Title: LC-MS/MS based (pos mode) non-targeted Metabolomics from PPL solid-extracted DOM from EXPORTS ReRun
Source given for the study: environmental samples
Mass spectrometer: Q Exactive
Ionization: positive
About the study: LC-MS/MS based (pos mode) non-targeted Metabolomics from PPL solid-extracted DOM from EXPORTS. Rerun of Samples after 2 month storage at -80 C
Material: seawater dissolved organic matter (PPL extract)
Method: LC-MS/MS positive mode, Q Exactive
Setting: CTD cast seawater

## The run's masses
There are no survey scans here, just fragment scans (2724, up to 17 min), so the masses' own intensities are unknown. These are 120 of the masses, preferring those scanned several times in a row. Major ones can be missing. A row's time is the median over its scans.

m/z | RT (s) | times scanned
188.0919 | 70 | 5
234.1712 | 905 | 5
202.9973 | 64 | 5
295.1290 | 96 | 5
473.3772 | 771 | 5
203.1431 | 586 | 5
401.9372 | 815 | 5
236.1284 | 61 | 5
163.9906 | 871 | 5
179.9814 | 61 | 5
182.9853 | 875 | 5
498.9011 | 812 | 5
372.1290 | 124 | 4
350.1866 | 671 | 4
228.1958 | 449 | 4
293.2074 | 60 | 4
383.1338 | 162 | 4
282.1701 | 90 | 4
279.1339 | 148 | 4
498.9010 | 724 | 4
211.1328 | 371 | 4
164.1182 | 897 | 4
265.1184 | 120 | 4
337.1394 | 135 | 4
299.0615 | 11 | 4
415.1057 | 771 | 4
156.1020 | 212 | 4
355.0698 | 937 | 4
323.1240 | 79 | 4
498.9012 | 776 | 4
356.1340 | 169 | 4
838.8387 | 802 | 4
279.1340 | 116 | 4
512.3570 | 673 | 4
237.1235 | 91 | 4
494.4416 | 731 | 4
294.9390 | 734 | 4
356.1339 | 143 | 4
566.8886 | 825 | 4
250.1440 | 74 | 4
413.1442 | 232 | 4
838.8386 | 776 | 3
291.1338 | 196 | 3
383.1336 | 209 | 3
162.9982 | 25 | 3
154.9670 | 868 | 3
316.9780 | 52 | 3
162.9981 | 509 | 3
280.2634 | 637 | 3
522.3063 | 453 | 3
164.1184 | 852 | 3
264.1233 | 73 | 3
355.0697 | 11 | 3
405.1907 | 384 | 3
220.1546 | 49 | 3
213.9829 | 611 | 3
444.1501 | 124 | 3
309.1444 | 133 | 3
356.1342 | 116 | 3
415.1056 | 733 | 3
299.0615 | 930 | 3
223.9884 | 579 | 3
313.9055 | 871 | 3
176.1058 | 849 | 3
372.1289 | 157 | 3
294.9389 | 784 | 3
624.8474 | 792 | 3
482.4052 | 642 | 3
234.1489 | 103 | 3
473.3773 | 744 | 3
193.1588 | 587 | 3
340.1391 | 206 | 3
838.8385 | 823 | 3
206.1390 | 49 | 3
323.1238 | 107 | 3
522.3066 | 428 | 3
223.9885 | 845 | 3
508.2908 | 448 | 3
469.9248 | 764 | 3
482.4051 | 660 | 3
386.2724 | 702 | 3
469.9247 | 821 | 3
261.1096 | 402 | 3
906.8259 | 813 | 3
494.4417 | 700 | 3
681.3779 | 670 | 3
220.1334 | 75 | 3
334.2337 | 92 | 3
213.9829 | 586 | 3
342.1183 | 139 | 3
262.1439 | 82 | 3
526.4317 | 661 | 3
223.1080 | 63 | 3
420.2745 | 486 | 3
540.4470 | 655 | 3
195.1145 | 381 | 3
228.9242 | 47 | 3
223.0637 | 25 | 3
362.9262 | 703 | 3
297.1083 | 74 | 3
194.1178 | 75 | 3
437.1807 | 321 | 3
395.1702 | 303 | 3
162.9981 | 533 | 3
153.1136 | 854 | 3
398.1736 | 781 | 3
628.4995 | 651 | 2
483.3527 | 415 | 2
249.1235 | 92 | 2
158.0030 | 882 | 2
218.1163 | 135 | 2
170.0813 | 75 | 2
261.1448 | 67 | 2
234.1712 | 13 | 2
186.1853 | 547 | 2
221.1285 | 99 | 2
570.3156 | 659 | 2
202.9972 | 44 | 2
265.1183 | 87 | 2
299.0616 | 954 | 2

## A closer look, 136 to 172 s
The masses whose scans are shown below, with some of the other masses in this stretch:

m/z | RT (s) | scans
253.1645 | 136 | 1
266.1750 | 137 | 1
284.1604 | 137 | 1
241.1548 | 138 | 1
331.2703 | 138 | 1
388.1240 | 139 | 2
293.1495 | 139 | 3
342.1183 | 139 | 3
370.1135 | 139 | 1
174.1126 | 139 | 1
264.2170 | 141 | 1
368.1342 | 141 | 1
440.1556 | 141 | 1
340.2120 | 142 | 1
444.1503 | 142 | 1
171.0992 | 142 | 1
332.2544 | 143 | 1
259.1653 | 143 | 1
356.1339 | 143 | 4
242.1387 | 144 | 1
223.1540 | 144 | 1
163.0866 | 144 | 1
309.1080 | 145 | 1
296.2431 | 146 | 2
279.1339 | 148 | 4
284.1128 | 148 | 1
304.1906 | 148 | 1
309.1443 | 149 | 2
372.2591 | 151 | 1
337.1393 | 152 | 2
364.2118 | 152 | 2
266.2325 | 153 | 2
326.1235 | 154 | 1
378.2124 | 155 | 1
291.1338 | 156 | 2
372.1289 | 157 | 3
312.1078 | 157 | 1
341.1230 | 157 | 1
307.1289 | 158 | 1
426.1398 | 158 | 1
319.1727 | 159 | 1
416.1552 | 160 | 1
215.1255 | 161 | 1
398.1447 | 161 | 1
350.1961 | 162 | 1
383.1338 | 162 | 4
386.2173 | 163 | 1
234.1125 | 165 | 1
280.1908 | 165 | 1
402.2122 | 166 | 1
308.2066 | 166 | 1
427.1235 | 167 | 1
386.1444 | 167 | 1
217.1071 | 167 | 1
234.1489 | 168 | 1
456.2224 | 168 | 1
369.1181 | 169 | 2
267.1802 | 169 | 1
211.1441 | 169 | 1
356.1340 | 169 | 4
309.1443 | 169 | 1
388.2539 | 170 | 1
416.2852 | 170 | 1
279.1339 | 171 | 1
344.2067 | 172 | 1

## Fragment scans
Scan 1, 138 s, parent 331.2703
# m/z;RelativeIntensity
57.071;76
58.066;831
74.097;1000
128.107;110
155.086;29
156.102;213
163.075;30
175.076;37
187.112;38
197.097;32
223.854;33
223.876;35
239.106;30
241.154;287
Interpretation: Small ions: 156.102 C8H14NO2+, 128.107 C7H14NO+, 74.097 C4H12N+.

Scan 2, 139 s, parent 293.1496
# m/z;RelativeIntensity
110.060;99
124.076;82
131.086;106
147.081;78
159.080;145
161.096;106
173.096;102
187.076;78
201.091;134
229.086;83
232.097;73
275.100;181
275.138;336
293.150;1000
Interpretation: Likely formula C15H20N2O4 ([M+H]+, ion C15H21N2O4+). This scan alone may not settle the call.
Peak assignments:
  m/z 293.150 precursor
  m/z 232.097 C13H14NO3+ (C2H7NO lost)
  m/z 229.086 C14H13O3+
  m/z 201.091 C13H13O2+ (C2H8N2O2 lost)
  m/z 187.076 C12H11O2+
  m/z 173.096 C12H13O+
  m/z 161.096 C11H13O+
  m/z 159.080 C11H11O+
  m/z 147.081 C10H11O+
  m/z 131.086 C10H11+
  m/z 124.076 C7H10NO+
  m/z 110.060 C6H8NO+

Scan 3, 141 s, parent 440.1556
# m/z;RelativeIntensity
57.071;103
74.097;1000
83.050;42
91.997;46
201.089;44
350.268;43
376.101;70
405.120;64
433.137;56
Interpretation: Ion formula probably C20H26NO10+. Another ion of the same compound would help confirm this.
Peak assignments:
  m/z 405.120 C20H21O9+ (H2O + NH3 lost)
  m/z 91.997 CH2NO4+
  m/z 83.050 C5H7O+
  m/z 74.097 C4H12N+
  m/z 57.071 C4H9+

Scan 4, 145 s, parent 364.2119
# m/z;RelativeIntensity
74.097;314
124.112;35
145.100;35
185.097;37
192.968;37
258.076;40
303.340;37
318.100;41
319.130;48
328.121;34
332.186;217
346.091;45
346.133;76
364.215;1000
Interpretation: Precursor loses CH4O to 332.186. Small ions: 124.112 C8H14N+, 74.097 C4H12N+. Ranked ion formulas (unconfirmed): C20H30NO5+, score 0.20.

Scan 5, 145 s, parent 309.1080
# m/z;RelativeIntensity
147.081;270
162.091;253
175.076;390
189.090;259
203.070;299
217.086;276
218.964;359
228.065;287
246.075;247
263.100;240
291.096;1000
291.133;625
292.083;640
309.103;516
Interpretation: Likely formula C14H16N2O6 ([M+H]+, ion C14H17N2O6+). This scan alone may not settle the call.
Peak assignments:
  m/z 292.083 C14H14NO6+ (NH3 lost)
  m/z 217.086 C13H13O3+ (CH4N2O3 lost)
  m/z 203.070 C12H11O3+
  m/z 175.076 C11H11O2+
  m/z 162.091 C10H12NO+
  m/z 147.081 C10H11O+

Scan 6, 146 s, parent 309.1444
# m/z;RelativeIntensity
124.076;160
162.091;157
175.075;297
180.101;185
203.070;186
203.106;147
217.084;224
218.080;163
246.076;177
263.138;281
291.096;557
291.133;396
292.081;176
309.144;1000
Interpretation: Ion formula C15H21N2O5+; adduct and structure open. This scan alone may not settle the call.
Peak assignments:
  m/z 309.144 precursor
  m/z 246.076 C13H12NO4+
  m/z 203.106 C13H15O2+
  m/z 203.070 C12H11O3+
  m/z 180.101 C10H14NO2+
  m/z 175.075 C11H11O2+
  m/z 162.091 C10H12NO+
  m/z 124.076 C7H10NO+

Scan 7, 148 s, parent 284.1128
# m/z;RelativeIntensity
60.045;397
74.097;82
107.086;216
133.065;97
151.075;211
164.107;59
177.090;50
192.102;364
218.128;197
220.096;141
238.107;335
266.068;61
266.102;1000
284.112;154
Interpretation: Likely formula C13H17NO6 ([M+H]+, ion C13H18NO6+).
Peak assignments:
  m/z 284.112 precursor
  m/z 238.107 C12H16NO4+ (CH2O2 lost)
  m/z 192.102 C11H14NO2+ (C2H4O4 lost)
  m/z 164.107 C10H14NO+
  m/z 151.075 C9H11O2+
  m/z 133.065 C9H9O+
  m/z 107.086 C8H11+
  m/z 74.097 C4H12N+
  m/z 60.045 C2H6NO+

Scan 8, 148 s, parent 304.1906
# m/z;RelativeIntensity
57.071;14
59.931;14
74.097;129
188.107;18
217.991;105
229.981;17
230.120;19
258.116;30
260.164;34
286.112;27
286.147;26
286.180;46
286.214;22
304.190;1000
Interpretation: Ion formula probably C18H26NO3+.

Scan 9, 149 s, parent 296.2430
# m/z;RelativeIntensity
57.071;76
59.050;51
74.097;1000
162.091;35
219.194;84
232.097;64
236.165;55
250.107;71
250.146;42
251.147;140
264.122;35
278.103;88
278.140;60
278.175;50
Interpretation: Ion formula probably C14H34NO5+. The call may need more than this one scan.
Peak assignments:
  m/z 59.050 C3H7O+
  m/z 57.071 C4H9+

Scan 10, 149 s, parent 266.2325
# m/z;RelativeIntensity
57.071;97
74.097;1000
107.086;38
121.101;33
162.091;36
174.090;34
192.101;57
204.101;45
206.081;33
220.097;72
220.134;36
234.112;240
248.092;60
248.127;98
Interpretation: Ion formula probably C13H32NO4+. The call may need more than this one scan.
Peak assignments:
  m/z 57.071 C4H9+

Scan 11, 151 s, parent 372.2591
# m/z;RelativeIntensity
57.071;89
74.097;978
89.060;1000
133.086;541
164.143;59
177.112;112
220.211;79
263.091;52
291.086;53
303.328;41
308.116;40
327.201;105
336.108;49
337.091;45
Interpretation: Ion formula C16H38NO8+; adduct and structure open. This scan alone may not settle the call.
Peak assignments:
  m/z 177.112 C8H17O4+
  m/z 164.143 C11H18N+
  m/z 133.086 C6H13O3+
  m/z 89.060 C4H9O2+
  m/z 57.071 C4H9+

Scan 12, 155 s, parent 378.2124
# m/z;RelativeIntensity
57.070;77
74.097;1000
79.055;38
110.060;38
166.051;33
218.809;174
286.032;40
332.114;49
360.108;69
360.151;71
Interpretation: Small ions: 74.097 C4H12N+, 57.070 C4H9+. Ranked ion formulas (unconfirmed): C17H32NO8+, score 0.49.

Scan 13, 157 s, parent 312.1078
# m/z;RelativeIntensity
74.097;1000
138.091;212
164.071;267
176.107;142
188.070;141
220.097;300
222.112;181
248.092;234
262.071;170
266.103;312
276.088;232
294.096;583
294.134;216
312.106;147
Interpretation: Likely formula C14H17NO7 ([M+H]+, ion C14H18NO7+).
Ranked candidates for C14H17NO7 [M+H]+:
  0.27 O=C(O)CCC(NC(Cc1ccc(O)cc1)C(=O)O)C(=O)O
  0.06 Dhurrin, N#CC(OC1OC(CO)C(O)C(O)C1O)c1ccc(O)cc1
  0.67 something else
Peak assignments:
  m/z 312.106 precursor
  m/z 276.088 C14H14NO5+ (2 H2O lost)
  m/z 266.103 C13H16NO5+ (CH2O2 lost)
  m/z 248.092 C13H14NO4+ (CH2O2 + H2O lost)
  m/z 220.097 C12H14NO3+ (C2H4O4 lost)
  m/z 188.070 C11H10NO2+
  m/z 176.107 C11H14NO+
  m/z 164.071 C9H10NO2+
  m/z 138.091 C8H12NO+
  m/z 74.097 C4H12N+

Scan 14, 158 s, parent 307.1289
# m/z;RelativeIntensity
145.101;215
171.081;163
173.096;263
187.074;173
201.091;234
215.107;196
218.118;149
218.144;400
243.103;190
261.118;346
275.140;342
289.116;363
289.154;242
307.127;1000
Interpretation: Not annotated.

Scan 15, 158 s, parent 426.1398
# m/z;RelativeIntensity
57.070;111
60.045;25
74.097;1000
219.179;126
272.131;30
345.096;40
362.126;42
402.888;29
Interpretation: Small ions: 74.097 C4H12N+, 57.070 C4H9+.

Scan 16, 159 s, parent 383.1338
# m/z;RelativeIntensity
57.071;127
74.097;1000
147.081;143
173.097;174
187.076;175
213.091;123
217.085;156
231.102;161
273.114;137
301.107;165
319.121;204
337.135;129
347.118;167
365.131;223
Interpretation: Likely formula C18H22O9 ([M+H]+, ion C18H23O9+).
Peak assignments:
  m/z 301.107 C17H17O5+
  m/z 273.114 C16H17O4+
  m/z 231.102 C14H15O3+
  m/z 213.091 C14H13O2+
  m/z 187.076 C12H11O2+
  m/z 173.097 C12H13O+
  m/z 147.081 C10H11O+
  m/z 57.071 C4H9+

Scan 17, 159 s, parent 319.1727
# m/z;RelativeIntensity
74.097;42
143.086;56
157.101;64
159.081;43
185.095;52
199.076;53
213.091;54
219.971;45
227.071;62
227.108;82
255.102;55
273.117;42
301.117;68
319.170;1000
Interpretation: Likely calcium adduct ion: CaC13H31N2O2S+.

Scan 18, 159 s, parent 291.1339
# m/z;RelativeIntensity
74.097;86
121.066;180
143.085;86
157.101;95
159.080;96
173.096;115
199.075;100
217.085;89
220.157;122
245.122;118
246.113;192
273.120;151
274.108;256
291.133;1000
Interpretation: Precursor loses NH3 to 274.108, CH3NO to 246.113. Small ions: 157.101 C12H13+, 74.097 C4H12N+.

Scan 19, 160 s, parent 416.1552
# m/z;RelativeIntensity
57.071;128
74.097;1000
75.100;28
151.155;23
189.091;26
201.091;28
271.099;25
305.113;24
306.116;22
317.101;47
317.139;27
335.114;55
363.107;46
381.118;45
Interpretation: Ion formula probably C18H26NO10+. This scan alone may not settle the call.
Peak assignments:
  m/z 335.114 C17H19O7+
  m/z 57.071 C4H9+

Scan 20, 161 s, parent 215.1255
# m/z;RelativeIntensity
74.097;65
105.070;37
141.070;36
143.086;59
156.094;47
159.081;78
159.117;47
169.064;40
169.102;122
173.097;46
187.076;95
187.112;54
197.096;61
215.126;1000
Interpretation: Ion formula C9H20NaO4+; adduct and structure open. Another ion of the same compound would help confirm this.

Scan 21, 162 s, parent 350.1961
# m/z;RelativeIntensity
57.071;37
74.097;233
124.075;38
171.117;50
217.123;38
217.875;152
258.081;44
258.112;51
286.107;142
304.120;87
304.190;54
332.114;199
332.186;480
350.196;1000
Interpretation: Ion formula probably C19H28NO5+.
Peak assignments:
  m/z 350.196 precursor
  m/z 332.186 C19H26NO4+ (H2O lost)
  m/z 217.123 C14H17O2+
  m/z 171.117 C13H15+
  m/z 124.075 C7H10NO+
  m/z 74.097 C4H12N+
  m/z 57.071 C4H9+

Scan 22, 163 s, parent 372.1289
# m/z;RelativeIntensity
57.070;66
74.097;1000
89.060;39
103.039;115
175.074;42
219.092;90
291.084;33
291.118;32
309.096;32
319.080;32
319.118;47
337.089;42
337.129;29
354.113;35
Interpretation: Ion formula probably C16H22NO9+.
Peak assignments:
  m/z 103.039 C4H7O3+
  m/z 74.097 C4H12N+
  m/z 57.070 C4H9+

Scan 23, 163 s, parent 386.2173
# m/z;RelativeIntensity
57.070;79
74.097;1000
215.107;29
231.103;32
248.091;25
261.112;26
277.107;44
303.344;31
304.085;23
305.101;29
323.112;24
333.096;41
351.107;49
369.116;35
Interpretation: Small ions: 74.097 C4H12N+, 57.070 C4H9+. Ranked ion formulas (unconfirmed): C19H32NO7+, score 0.45.

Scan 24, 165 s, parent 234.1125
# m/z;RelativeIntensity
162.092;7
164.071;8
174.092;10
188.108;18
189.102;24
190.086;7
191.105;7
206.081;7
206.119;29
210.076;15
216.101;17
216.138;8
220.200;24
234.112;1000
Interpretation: Ion formula C13H16NO3+; adduct and structure open.

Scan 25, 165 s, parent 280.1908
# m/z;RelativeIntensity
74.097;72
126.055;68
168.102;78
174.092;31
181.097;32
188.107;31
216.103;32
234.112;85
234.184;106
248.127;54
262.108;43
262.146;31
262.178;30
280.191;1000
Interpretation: Ion formula probably C16H26NO3+.

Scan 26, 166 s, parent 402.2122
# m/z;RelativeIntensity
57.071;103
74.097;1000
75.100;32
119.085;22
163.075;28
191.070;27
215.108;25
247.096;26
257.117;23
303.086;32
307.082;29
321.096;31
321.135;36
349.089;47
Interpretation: Small ions: 74.097 C4H12N+. Ranked ion formulas (unconfirmed): C19H32NO8+, score 0.41.

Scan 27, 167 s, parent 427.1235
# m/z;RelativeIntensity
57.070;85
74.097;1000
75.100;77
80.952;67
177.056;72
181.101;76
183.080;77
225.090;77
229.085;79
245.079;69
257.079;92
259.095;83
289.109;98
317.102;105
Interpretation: Small ions: 74.097 C4H12N+, 57.070 C4H9+.

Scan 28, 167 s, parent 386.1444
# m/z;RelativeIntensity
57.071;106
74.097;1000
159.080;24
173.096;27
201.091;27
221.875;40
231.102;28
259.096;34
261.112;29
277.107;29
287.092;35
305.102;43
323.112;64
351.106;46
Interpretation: Ion formula probably C17H24NO9+. Another ion of the same compound would help confirm this.
Peak assignments:
  m/z 305.102 C16H17O6+
  m/z 57.071 C4H9+

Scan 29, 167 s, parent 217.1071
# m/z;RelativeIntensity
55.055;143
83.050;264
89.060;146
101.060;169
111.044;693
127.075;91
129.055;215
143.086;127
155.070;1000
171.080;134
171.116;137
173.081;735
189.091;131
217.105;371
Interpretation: Tentatively Lactone G (AA-DEG), O=C1CCCCC(=O)OCCOCCO1 (C10H16O5, [M+H]+).
Ranked candidates for C10H16O5 [M+H]+:
  0.50 Lactone G (AA-DEG), O=C1CCCCC(=O)OCCOCCO1
  0.50 something else
Peak assignments:
  m/z 217.105 precursor
  m/z 173.081 C8H13O4+ (C2H4O lost)
  m/z 155.070 C8H11O3+ (C2H6O2 lost)
  m/z 129.055 C6H9O3+ (C4H8O2 lost)
  m/z 127.075 C7H11O2+ (C3H6O3 lost)
  m/z 111.044 C6H7O2+
  m/z 101.060 C5H9O2+
  m/z 89.060 C4H9O2+
  m/z 83.050 C5H7O+
  m/z 55.055 C4H7+

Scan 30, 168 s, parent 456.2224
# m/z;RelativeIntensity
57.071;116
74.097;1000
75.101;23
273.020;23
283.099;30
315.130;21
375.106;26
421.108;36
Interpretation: Small ions: 74.097 C4H12N+. Ranked ion formulas (unconfirmed): C22H34NO9+, score 0.33.

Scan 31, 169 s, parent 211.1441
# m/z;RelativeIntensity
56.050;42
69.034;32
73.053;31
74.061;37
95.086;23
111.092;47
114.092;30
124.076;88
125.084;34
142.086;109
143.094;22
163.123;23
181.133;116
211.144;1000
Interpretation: Ion formula probably C11H19N2O2+.
Peak assignments:
  m/z 211.144 precursor
  m/z 181.133 C10H17N2O+ (CH2O lost)
  m/z 163.123 C10H15N2+ (CH4O2 lost)
  m/z 142.086 C7H12NO2+ (C4H7N lost)
  m/z 124.076 C7H10NO+ (C4H9NO lost)
  m/z 114.092 C6H12NO+ (C5H7NO lost)
  m/z 111.092 C6H11N2+
  m/z 95.086 C7H11+
  m/z 74.061 C3H8NO+
  m/z 69.034 C4H5O+
  m/z 56.050 C3H6N+

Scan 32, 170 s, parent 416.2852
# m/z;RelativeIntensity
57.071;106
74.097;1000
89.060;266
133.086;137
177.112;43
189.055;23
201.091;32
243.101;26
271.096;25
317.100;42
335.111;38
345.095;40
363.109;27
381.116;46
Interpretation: Ion formula probably C18H42NO9+.
Peak assignments:
  m/z 177.112 C8H17O4+
  m/z 133.086 C6H13O3+
  m/z 89.060 C4H9O2+
  m/z 57.071 C4H9+

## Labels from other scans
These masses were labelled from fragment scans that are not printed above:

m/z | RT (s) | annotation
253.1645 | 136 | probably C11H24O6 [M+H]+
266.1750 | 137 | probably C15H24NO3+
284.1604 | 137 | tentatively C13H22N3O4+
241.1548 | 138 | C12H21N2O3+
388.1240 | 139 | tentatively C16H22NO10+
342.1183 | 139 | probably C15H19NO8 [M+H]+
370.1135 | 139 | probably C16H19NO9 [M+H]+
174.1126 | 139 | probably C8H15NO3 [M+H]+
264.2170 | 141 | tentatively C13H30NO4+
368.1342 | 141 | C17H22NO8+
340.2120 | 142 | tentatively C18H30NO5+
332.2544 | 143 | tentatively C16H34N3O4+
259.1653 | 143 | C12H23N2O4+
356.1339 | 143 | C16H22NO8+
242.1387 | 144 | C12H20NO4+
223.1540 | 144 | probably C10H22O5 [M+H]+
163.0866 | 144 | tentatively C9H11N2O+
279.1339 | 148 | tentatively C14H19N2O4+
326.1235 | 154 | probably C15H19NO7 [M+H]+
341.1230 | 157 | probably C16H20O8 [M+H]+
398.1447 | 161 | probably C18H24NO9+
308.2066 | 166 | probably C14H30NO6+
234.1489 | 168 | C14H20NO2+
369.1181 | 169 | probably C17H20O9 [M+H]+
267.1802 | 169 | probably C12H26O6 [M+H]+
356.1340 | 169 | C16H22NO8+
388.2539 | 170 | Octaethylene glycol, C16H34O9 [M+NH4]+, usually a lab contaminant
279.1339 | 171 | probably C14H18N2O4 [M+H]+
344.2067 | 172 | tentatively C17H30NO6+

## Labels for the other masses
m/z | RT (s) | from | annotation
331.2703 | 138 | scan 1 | unknown
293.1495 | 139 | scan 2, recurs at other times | probably C15H20N2O4 [M+H]+ (perhaps background, or a peak's tail)
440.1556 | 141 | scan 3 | tentatively C20H26NO10+
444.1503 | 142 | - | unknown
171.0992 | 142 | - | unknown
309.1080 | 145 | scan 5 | probably C14H16N2O6 [M+H]+
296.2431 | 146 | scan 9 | tentatively C14H34NO5+
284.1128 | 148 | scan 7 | probably C13H17NO6 [M+H]+
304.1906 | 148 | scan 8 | tentatively C18H26NO3+
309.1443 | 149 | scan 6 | probably C15H21N2O5+
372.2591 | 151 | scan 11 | probably C16H38NO8+, in a PEG-type series, so probably a contaminant
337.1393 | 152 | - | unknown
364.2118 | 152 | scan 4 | unknown
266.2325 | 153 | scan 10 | tentatively C13H32NO4+
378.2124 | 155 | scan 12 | unknown
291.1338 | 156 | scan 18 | unknown
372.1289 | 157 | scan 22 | tentatively C16H22NO9+
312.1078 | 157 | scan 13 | probably C14H17NO7 [M+H]+
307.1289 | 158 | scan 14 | unknown
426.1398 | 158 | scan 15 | unknown
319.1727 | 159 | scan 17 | probably a calcium adduct ion
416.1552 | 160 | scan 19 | tentatively C18H26NO10+
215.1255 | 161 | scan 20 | probably C9H20NaO4+
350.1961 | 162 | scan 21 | tentatively C19H28NO5+
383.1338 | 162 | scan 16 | probably C18H22O9 [M+H]+
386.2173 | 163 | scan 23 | unknown
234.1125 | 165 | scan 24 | probably C13H16NO3+
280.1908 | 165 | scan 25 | tentatively C16H26NO3+
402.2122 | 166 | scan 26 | unknown
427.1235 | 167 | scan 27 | unknown
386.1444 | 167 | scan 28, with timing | probably [M+NH4]+ of the molecule that gives 369.1181 (C17H20O9)
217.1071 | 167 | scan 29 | tentatively Lactone G (AA-DEG), C10H16O5 [M+H]+, usually a lab contaminant
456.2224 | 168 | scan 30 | unknown
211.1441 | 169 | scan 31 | tentatively C11H19N2O2+
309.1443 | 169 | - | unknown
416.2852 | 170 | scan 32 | tentatively C18H42NO9+, in a PEG-type series, so probably a contaminant

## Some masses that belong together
- At 169 s, 2 masses probably come from one molecule, C17H20O9: 369.1181 [M+H]+ and 386.1444 [M+NH4]+.